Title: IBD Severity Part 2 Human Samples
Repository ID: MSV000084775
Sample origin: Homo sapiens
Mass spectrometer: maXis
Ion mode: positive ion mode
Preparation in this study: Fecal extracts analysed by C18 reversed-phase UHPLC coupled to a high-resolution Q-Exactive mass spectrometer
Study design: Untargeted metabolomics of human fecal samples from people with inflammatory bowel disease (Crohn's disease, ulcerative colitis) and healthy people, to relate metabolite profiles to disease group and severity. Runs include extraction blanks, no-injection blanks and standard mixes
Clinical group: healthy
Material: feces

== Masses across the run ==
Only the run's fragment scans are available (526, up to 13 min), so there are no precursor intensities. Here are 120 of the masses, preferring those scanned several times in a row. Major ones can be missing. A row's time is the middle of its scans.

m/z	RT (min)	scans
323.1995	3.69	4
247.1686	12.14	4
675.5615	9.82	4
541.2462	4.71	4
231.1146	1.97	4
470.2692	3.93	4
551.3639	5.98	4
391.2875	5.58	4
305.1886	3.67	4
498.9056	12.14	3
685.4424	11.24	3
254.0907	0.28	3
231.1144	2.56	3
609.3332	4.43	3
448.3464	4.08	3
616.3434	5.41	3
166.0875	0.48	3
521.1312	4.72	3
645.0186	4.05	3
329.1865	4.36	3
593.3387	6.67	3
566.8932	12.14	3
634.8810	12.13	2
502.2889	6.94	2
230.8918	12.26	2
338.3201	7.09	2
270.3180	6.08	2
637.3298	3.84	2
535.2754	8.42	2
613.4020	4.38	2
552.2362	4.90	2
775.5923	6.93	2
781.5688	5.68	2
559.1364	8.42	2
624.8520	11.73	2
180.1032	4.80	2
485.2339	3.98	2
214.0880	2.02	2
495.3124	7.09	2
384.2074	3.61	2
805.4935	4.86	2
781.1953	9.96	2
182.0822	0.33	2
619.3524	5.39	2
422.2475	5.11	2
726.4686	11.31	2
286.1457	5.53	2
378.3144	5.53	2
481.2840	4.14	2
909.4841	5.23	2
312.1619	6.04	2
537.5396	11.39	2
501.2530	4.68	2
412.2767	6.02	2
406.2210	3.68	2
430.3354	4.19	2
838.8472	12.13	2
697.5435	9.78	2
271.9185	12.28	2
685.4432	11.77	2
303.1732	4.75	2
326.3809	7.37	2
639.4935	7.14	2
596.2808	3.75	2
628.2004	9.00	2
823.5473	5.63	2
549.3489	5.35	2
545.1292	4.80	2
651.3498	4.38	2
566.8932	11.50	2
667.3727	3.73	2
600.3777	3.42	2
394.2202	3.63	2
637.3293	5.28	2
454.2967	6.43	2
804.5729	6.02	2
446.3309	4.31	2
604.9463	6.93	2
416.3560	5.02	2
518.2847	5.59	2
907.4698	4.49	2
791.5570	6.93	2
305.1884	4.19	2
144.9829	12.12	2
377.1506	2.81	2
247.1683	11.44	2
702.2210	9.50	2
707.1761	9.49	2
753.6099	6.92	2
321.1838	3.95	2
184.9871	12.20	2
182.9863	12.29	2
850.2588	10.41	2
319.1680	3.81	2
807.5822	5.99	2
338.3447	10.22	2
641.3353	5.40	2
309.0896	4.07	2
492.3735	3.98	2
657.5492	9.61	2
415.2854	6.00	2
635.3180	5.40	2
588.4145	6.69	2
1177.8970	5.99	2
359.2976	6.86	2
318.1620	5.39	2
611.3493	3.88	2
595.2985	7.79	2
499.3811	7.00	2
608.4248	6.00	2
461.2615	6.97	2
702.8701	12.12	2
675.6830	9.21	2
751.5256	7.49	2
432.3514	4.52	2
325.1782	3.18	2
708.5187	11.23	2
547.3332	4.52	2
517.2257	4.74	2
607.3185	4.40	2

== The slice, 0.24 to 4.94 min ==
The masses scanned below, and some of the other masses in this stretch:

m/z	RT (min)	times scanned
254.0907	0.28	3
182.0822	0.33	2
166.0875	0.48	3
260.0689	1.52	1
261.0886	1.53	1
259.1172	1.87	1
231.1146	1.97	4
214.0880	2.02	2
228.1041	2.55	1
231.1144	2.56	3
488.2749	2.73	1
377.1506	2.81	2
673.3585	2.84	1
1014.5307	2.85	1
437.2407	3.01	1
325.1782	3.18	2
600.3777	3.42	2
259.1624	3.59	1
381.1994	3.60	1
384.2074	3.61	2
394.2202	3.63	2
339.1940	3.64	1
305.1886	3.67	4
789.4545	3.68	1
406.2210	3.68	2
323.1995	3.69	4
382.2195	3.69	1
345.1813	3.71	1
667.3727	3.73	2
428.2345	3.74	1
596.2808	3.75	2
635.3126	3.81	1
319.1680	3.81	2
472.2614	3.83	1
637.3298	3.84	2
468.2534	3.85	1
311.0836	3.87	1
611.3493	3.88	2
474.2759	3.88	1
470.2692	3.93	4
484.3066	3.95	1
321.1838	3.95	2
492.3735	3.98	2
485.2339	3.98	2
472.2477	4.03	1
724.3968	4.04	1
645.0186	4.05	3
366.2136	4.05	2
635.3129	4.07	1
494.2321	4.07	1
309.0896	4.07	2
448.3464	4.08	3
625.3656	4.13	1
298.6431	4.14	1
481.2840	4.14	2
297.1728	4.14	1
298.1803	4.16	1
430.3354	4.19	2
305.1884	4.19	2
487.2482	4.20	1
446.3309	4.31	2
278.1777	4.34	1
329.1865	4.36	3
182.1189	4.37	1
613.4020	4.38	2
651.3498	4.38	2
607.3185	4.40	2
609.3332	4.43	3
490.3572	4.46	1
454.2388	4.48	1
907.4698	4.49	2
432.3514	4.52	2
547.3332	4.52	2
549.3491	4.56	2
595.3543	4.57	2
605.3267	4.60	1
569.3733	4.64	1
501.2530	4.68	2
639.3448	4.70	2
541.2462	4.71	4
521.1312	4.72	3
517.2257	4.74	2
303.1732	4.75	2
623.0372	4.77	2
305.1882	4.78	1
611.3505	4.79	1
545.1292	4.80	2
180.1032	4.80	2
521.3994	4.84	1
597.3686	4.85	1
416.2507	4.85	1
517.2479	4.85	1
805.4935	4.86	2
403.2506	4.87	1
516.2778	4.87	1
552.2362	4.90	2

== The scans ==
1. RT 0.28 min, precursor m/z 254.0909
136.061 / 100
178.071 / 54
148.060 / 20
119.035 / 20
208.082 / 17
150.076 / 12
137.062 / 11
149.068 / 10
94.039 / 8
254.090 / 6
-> The ion is C9H12N5O4+. Confidence 1.00. Likely class: Imidazopyrimidines.
Fragment ions:
m/z 254.090 precursor
m/z 208.082 C8H10N5O2+ (loss of CH2O2)
m/z 178.071 C7H8N5O+ (loss of C2H4O3)
m/z 119.035 C5H3N4+
m/z 94.039 C4H4N3+

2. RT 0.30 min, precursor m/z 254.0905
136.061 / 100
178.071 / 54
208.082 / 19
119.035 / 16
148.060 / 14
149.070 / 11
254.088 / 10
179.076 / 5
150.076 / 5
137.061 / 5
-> The ion is C9H12N5O4+. Confidence 1.00.
Fragment ions:
m/z 254.088 precursor
m/z 208.082 C8H10N5O2+ (loss of CH2O2)
m/z 178.071 C7H8N5O+ (loss of C2H4O3)
m/z 149.070 C8H9N2O+
m/z 148.060 C5H10NO4+
m/z 119.035 C5H3N4+

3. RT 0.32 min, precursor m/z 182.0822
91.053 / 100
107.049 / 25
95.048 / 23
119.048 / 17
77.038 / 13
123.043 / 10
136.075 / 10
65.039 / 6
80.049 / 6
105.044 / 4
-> [M+H]+, C9H11NO3, NC(Cc1ccc(O)cc1)C(=O)O, Tyrosine [level 2] Regioisomers cannot be ruled out by MS2. Compound class: Organic acids and derivatives > Carboxylic acids and derivatives.
Fragment ions:
m/z 136.075 C8H10NO+ tyrosine immonium
m/z 123.043 C7H7O2+ (loss of C2H5NO)
m/z 119.048 C8H7O+ (loss of CH5NO2)
m/z 107.049 C7H7O+ hydroxybenzyl
m/z 95.048 C6H7O+ from *c1ccc(O)cc1
m/z 91.053 C7H7+ benzyl/tropylium
m/z 77.038 C6H5+ phenyl
m/z 65.039 C5H5+

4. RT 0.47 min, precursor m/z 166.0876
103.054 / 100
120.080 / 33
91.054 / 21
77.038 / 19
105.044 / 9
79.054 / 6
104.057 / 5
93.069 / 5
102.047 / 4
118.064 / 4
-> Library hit: Phenylalanine; C9H11NO2; [M+H]+; NC(Cc1ccccc1)C(=O)O. Isomers are not excluded.
Fragment ions:
m/z 120.080 C8H10N+ phenylalanine immonium
m/z 118.064 C8H8N+ (loss of CH4O2)
m/z 103.054 C8H7+ (loss of CH5NO2)
m/z 93.069 C7H9+ from *Cc1ccccc1
m/z 91.054 C7H7+ benzyl/tropylium
m/z 79.054 C6H7+ from *c1ccccc1
m/z 77.038 C6H5+ phenyl

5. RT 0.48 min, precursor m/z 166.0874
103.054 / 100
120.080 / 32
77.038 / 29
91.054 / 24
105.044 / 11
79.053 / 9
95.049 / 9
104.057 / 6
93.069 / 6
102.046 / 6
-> Level 2: Phenylalanine | C9H11NO2 | [M+H]+ | NC(Cc1ccccc1)C(=O)O. Class: Organic acids and derivatives > Carboxylic acids and derivatives.
Fragment ions:
m/z 120.080 C8H10N+ phenylalanine immonium
m/z 103.054 C8H7+ (loss of CH5NO2)
m/z 93.069 C7H9+ from *Cc1ccccc1
m/z 91.054 C7H7+ benzyl/tropylium
m/z 79.053 C6H7+ from *c1ccccc1
m/z 77.038 C6H5+ phenyl

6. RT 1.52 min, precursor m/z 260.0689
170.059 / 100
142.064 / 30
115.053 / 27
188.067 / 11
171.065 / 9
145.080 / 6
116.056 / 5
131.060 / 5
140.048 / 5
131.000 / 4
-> Tentative composition C12H10N3O4+. Confidence 0.76.
Fragment ions:
m/z 170.059 C11H8NO+ (loss of CH2N2O3)
m/z 142.064 C10H8N+
m/z 131.060 C8H7N2+
m/z 115.053 C9H7+

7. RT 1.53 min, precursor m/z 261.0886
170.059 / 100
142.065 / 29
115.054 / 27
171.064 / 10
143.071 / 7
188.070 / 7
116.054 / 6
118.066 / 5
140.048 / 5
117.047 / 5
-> [M+H]+ of C13H12N2O4; best candidate, uncertain: O=C(O)C1Cc2c([nH]c3ccccc23)C(C(=O)O)N1. Confidence 0.57.
Fragment ions:
m/z 188.070 C11H10NO2+ (loss of C2H3NO2)
m/z 170.059 C11H8NO+ (loss of C2H5NO3)
m/z 142.065 C10H8N+
m/z 140.048 C10H6N+
m/z 115.054 C9H7+
Chance of each structure for C13H12N2O4 [M+H]+:
O=C(O)C1Cc2c([nH]c3ccccc23)C(C(=O)O)N1, p=57%
none of these, p=43%

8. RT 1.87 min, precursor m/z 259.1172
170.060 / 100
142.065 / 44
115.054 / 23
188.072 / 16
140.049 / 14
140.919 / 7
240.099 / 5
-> By mass alone: 142.065 C10H8N+.

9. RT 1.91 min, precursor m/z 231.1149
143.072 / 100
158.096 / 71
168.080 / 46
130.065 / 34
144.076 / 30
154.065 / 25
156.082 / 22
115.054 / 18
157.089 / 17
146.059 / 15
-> [M+H]+, C13H14N2O2, CC1NC(C(=O)O)Cc2c1[nH]c1ccccc21, Tetrahydroharman-3-carboxylic acid [level 2]. Belongs to Alkaloids and derivatives > Harmala alkaloids.
Fragment ions:
m/z 168.080 C12H10N+ (loss of CH5NO2)
m/z 158.096 C11H12N+ (loss of C2H3NO2)
m/z 157.089 C11H11N+•
m/z 154.065 C11H8N+ (loss of C2H7NO2)
m/z 146.059 C9H8NO+ (loss of C4H7NO)
m/z 143.072 C10H9N+•
m/z 130.065 C9H8N+ indolylmethyl (quinolinium)
m/z 115.054 C9H7+

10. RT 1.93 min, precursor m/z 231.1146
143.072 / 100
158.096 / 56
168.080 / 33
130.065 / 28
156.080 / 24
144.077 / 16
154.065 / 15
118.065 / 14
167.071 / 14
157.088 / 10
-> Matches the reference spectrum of Tetrahydroharman-3-carboxylic acid. Formula C13H14N2O2, ion [M+H]+, structure CC1NC(C(=O)O)Cc2c1[nH]c1ccccc21. Stereochemistry is not determined. (Alkaloids and derivatives / Harmala alkaloids).
Fragment ions:
m/z 168.080 C12H10N+ (loss of CH5NO2)
m/z 167.071 C12H9N+•
m/z 158.096 C11H12N+ (loss of C2H3NO2)
m/z 157.088 C11H11N+•
m/z 156.080 C11H10N+ (loss of C2H5NO2)
m/z 154.065 C11H8N+ (loss of C2H7NO2)
m/z 143.072 C10H9N+•
m/z 130.065 C9H8N+ indolylmethyl (quinolinium)
m/z 118.065 C8H8N+

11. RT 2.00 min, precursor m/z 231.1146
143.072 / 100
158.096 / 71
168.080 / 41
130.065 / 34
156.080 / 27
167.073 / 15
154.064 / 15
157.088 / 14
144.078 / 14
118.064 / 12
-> [M+H]+ of Tetrahydroharman-3-carboxylic acid (C13H14N2O2); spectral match. CC1NC(C(=O)O)Cc2c1[nH]c1ccccc21 Stereochemistry is not determined.
Fragment ions:
m/z 168.080 C12H10N+ (loss of CH5NO2)
m/z 167.073 C12H9N+•
m/z 158.096 C11H12N+ (loss of C2H3NO2)
m/z 157.088 C11H11N+•
m/z 156.080 C11H10N+ (loss of C2H5NO2)
m/z 154.064 C11H8N+ (loss of C2H7NO2)
m/z 143.072 C10H9N+•
m/z 130.065 C9H8N+ indolylmethyl (quinolinium)
m/z 118.064 C8H8N+

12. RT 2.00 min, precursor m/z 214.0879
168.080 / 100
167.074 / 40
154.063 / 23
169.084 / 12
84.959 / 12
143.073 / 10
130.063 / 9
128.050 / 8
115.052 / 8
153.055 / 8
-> The ion is C13H12NO2+. This ion alone may not settle the call. Confidence 0.95.
Fragment ions:
m/z 168.080 C12H10N+ (loss of CH2O2)

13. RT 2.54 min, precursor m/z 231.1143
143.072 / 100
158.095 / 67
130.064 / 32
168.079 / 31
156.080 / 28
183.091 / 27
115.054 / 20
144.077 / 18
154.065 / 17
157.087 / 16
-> Putatively Tetrahydroharman-3-carboxylic acid (C13H14N2O2, [M+H]+): CC1NC(C(=O)O)Cc2c1[nH]c1ccccc21.
Fragment ions:
m/z 168.079 C12H10N+ (loss of CH5NO2)
m/z 158.095 C11H12N+ (loss of C2H3NO2)
m/z 157.087 C11H11N+•
m/z 156.080 C11H10N+ (loss of C2H5NO2)
m/z 154.065 C11H8N+ (loss of C2H7NO2)
m/z 143.072 C10H9N+•
m/z 130.064 C9H8N+ indolylmethyl (quinolinium)
m/z 115.054 C9H7+

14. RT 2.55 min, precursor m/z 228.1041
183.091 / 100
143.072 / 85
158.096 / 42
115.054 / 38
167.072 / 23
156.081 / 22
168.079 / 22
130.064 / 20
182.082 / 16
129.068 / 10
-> No annotation.

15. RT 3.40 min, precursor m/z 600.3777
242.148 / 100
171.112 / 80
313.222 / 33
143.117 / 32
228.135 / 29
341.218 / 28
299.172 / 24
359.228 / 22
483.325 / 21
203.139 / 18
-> Likely formula C27H49N7O8 ([M+H]+, ion C27H50N7O8+). Confidence 0.91.
Fragment ions:
m/z 359.228 C16H31N4O5+
m/z 313.222 C15H29N4O3+
m/z 242.148 C11H20N3O3+
m/z 203.139 C9H19N2O3+
m/z 171.112 C8H15N2O2+
m/z 143.117 C7H15N2O+

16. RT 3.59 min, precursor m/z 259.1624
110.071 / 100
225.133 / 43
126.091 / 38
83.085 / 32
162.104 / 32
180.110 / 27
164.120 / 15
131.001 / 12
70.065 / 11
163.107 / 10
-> No confident match or formula.

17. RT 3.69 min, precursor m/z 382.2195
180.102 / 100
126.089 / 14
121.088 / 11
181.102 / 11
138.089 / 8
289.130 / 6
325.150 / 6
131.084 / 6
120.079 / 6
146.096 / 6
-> By mass alone: 146.096 C10H12N+.

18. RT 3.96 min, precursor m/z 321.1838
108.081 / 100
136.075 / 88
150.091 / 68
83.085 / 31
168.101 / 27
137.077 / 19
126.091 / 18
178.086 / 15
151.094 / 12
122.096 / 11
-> Likely formula C17H24N2O4 ([M+H]+, ion C17H25N2O4+). Confidence 0.85.
Fragment ions:
m/z 178.086 C10H12NO2+
m/z 168.101 C9H14NO2+
m/z 150.091 C9H12NO+
m/z 136.075 C8H10NO+
m/z 126.091 C7H12NO+
m/z 122.096 C8H12N+
m/z 108.081 C7H10N+
m/z 83.085 C6H11+

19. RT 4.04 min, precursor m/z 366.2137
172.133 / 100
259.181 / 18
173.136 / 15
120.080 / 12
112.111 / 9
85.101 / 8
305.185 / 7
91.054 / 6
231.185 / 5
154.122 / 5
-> Formula candidates: C20H32NO3S+ 0.23; C16H32NO8+ 0.10. By mass alone: 172.133 C9H18NO2+, 120.080 C8H10N+, 112.111 C7H14N+, 91.054 C7H7+, 85.101 C6H13+.

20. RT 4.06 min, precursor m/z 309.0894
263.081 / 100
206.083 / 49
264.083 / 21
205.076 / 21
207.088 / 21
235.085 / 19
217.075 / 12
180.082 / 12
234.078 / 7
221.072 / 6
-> [M+H]+ of C17H12N2O4, probably Flazin, O=C(O)c1cc2c([nH]c3ccccc32)c(-c2ccc(CO)o2)n1. Confidence 0.80. Likely class: Harmala alkaloids.
Fragment ions:
m/z 263.081 C16H11N2O2+ (loss of CH2O2)
m/z 235.085 C15H11N2O+ (loss of C2H2O3)
m/z 217.075 C15H9N2+ (loss of C2H4O4)
m/z 206.083 C14H10N2+•
m/z 205.076 C14H9N2+
Chance of each structure for C17H12N2O4 [M+H]+:
Flazin, O=C(O)c1cc2c([nH]c3ccccc32)c(-c2ccc(CO)o2)n1, p=80%
none of these, p=20%

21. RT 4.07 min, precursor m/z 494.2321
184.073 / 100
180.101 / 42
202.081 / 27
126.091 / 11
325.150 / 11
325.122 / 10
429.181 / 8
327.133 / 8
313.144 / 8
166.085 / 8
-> By mass alone: 126.091 C7H12NO+.

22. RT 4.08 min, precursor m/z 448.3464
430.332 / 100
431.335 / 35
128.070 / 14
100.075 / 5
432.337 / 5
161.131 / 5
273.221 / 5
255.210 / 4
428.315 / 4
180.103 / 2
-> The ion is C27H46NO4+. Confidence 1.00. Likely class: Steroids and steroid derivatives.
Fragment ions:
m/z 430.332 C27H44NO3+ (loss of H2O)
m/z 273.221 C19H29O+
m/z 255.210 C19H27+
m/z 161.131 C12H17+
m/z 128.070 C6H10NO2+
m/z 100.075 C5H10NO+

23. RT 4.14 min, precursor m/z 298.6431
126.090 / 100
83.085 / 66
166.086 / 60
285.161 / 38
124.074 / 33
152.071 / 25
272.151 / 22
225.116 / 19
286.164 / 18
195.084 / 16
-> By mass alone: 83.085 C6H11+.

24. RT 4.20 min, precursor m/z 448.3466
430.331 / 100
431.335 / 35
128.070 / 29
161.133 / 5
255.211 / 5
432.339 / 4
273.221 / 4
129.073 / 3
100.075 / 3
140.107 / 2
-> The ion is C27H46NO4+. Confidence 1.00. Likely class: Steroids and steroid derivatives.
Fragment ions:
m/z 430.331 C27H44NO3+ (loss of H2O)
m/z 161.133 C12H17+
m/z 128.070 C6H10NO2+

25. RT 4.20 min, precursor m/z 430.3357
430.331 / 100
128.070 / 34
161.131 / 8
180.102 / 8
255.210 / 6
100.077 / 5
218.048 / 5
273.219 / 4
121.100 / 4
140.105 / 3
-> The ion is C27H44NO3+. Confidence 0.96.
Fragment ions:
m/z 430.331 precursor
m/z 273.219 C19H29O+
m/z 255.210 C19H27+
m/z 180.102 C10H14NO2+
m/z 128.070 C6H10NO2+
m/z 121.100 C9H13+

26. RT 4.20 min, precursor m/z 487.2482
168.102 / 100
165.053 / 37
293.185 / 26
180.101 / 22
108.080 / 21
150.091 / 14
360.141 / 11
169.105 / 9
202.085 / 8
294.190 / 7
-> By mass alone: 150.091 C9H12NO+, 108.080 C7H10N+.

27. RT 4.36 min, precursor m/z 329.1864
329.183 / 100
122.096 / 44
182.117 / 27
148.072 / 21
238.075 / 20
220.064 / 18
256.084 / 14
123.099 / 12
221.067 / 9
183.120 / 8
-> Tentative composition C17H26N2NaO3+.

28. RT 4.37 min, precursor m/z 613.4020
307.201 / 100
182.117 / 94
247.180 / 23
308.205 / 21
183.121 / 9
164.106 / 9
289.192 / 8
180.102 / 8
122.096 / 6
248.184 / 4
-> By mass alone: 164.106 C10H14NO+, 122.096 C8H12N+.

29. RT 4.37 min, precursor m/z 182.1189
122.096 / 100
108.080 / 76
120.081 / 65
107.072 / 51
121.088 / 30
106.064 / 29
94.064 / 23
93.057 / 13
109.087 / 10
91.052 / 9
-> Likely formula C10H15NO2 ([M+H]+, ion C10H16NO2+). Confidence 0.71.
Fragment ions:
m/z 122.096 C8H12N+ (loss of C2H4O2)
m/z 121.088 C8H11N+•
m/z 120.081 C8H10N+ (loss of C2H6O2)
m/z 108.080 C7H10N+ (loss of C3H6O2)
m/z 107.072 C7H9N+•
m/z 106.064 C7H8N+ (loss of C3H8O2)
m/z 94.064 C6H8N+ (loss of C4H8O2)
m/z 93.057 C6H7N+•

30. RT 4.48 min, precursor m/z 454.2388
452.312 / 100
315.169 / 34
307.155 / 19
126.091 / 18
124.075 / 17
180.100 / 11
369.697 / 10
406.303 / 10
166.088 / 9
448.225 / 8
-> By mass alone: 126.091 C7H12NO+.

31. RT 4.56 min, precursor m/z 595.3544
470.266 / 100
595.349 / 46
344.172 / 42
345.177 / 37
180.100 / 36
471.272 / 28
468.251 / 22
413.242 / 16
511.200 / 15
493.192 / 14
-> Likely formula C33H46N4O6 ([M+H]+, ion C33H47N4O6+). Confidence 0.75. Likely class: Tetrapyrroles and derivatives.
Fragment ions:
m/z 595.349 precursor
m/z 470.266 C31H36NO3+
m/z 468.251 C31H34NO3+
m/z 413.242 C24H33N2O4+
m/z 345.177 C14H25N4O6+
m/z 344.172 C19H24N2O4+•
m/z 180.100 C10H14NO2+

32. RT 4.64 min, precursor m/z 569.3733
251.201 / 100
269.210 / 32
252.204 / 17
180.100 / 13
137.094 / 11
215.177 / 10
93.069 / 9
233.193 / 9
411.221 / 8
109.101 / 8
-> By mass alone: 109.101 C8H13+, 93.069 C7H9+.

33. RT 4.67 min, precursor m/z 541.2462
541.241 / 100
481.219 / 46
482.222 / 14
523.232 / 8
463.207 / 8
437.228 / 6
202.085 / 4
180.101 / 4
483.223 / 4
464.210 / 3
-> Formula only (level 4): C24H29FN10O4, [M+H]+.
Fragment ions:
m/z 541.241 precursor
m/z 523.232 C24H28FN10O3+ (loss of H2O)
m/z 481.219 C22H26FN10O2+ (loss of C2H4O2)
m/z 202.085 C12H12NO2+
m/z 180.101 C10H14NO2+

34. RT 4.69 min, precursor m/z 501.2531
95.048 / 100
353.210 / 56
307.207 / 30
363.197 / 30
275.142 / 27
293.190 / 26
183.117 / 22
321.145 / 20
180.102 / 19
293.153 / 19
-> Unknown.

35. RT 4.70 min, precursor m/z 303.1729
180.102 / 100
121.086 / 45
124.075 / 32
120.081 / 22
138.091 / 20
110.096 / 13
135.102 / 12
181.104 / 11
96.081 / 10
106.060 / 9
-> The ion is C17H23N2O3+. Confidence 0.99.
Fragment ions:
m/z 180.102 C10H14NO2+
m/z 138.091 C8H12NO+
m/z 124.075 C7H10NO+
m/z 120.081 C8H10N+
m/z 110.096 C7H12N+
m/z 96.081 C6H10N+

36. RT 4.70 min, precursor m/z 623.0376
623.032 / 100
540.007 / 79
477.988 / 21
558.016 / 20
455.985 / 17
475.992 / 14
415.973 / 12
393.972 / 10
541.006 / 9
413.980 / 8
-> Reads as inorganic or metal-containing ion. A better scan would help confirm this. Confidence 0.78.

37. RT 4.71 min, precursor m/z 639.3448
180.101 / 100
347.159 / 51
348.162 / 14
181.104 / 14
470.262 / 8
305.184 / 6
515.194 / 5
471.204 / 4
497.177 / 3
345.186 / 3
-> Likely formula C34H46N4O8 ([M+H]+, ion C34H47N4O8+). Confidence 0.76.
Fragment ions:
m/z 470.262 C26H36N3O5+
m/z 347.159 C18H23N2O5+
m/z 305.184 C17H25N2O3+
m/z 180.101 C10H14NO2+

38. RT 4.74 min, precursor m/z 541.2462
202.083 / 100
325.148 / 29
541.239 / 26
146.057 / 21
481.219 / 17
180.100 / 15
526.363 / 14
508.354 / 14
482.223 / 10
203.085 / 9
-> Precursor loses C2H4O2 to 481.219.

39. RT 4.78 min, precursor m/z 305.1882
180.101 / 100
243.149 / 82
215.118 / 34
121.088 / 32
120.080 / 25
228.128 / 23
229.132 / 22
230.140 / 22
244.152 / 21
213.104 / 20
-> Tentative composition C17H25N2O3+. Confidence 0.51.
Fragment ions:
m/z 243.149 C15H19N2O+ (loss of C2H6O2)
m/z 230.140 C14H18N2O+•
m/z 229.132 C14H17N2O+ (loss of C3H8O2)
m/z 180.101 C10H14NO2+
m/z 121.088 C8H11N+•
m/z 120.080 C8H10N+

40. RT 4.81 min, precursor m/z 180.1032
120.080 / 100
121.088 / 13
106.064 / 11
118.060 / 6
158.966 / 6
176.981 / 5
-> The ion is C10H14NO2+. Confidence 1.00. Likely class: Pyridines and derivatives. Possibly formed in the source.
Fragment ions:
m/z 121.088 C8H11N+•
m/z 120.080 C8H10N+ (loss of C2H4O2)
m/z 106.064 C7H8N+ (loss of C3H6O2)

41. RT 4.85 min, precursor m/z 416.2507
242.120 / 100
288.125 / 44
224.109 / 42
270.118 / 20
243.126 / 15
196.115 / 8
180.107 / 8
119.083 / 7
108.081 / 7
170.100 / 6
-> Formula candidates: C21H38NO5S+ 0.09.

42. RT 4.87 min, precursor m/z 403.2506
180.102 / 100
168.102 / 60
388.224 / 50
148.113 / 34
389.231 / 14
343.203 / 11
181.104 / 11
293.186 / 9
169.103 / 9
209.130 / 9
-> By mass alone: 168.102 C9H14NO2+.

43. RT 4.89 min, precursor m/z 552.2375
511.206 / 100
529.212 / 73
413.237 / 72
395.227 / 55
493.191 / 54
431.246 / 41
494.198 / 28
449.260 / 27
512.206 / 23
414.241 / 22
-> No annotation.

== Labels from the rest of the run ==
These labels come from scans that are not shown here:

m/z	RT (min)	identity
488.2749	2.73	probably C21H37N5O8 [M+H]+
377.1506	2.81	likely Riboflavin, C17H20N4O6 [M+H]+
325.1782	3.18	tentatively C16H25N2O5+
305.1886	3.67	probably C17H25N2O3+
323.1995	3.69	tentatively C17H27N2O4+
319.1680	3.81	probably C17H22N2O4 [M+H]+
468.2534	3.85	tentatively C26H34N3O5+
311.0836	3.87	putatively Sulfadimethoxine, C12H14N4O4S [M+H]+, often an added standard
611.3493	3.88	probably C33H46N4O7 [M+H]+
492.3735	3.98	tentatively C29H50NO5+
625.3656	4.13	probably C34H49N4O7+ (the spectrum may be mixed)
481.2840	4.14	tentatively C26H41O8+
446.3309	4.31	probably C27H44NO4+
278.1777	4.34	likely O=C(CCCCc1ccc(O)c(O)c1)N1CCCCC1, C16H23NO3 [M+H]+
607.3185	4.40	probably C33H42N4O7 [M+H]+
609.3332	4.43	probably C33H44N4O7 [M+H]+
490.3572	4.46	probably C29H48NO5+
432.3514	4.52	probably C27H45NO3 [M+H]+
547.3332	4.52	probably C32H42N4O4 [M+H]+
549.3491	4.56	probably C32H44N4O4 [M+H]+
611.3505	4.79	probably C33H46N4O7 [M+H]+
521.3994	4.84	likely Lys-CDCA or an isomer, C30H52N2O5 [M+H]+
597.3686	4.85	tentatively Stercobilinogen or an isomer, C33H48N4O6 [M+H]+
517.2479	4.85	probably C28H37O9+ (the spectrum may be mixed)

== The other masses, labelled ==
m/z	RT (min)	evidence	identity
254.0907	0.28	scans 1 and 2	C9H12N5O4+
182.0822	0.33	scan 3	putatively Tyrosine, C9H11NO3 [M+H]+
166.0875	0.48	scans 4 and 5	putatively Phenylalanine, C9H11NO2 [M+H]+
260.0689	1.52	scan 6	tentatively C12H10N3O4+
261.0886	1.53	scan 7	tentatively O=C(O)C1Cc2c([nH]c3ccccc23)C(C(=O)O)N1, C13H12N2O4 [M+H]+
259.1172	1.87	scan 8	unknown
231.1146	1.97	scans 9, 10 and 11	putatively Tetrahydroharman-3-carboxylic acid, C13H14N2O2 [M+H]+
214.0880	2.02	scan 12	probably C13H12NO2+
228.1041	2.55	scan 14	unknown
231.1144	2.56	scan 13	putatively Tetrahydroharman-3-carboxylic acid, C13H14N2O2 [M+H]+
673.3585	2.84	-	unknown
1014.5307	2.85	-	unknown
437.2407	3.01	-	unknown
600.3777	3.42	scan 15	probably C27H49N7O8 [M+H]+
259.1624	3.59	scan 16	unknown
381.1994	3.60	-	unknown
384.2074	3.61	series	probably an ethoxylated polymer, one of a series with steps of C2H4O
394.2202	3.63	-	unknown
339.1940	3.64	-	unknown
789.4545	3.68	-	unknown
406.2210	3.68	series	probably an ethoxylated polymer, one of a series with steps of C2H4O
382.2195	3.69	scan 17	unknown
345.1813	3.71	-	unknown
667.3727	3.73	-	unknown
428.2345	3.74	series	probably an ethoxylated polymer, one of a series with steps of C2H4O
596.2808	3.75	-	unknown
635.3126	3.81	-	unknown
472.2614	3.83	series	probably an ethoxylated polymer, one of a series with steps of C2H4O
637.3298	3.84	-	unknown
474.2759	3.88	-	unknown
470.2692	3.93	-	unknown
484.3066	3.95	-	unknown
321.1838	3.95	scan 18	probably C17H24N2O4 [M+H]+
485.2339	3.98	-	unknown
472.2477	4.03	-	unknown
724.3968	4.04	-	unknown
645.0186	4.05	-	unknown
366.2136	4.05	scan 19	unknown
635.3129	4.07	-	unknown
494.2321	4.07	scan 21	unknown
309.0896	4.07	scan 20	likely Flazin, C17H12N2O4 [M+H]+
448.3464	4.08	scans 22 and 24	C27H46NO4+
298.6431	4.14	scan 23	unknown
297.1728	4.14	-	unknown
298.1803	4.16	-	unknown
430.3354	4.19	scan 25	C27H44NO3+
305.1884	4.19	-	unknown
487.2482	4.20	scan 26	unknown
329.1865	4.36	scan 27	tentatively C17H26N2NaO3+
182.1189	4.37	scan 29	probably C10H15NO2 [M+H]+
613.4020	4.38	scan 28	unknown
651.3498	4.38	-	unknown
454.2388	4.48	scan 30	unknown
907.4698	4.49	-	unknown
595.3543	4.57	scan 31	probably C33H46N4O6 [M+H]+
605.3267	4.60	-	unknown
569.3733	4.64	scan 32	unknown
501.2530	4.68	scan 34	unknown
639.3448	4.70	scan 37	probably C34H46N4O8 [M+H]+
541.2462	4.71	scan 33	probably C24H29FN10O4 [M+H]+
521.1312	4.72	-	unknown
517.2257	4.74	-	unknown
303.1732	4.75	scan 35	C17H23N2O3+
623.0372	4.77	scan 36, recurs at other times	probably an inorganic or metal-containing ion (perhaps background, or a peak's tail)
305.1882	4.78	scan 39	tentatively C17H25N2O3+
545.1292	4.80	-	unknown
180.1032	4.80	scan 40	C10H14NO2+
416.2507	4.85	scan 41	unknown
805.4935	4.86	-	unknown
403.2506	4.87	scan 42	unknown
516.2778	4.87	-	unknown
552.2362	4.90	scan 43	unknown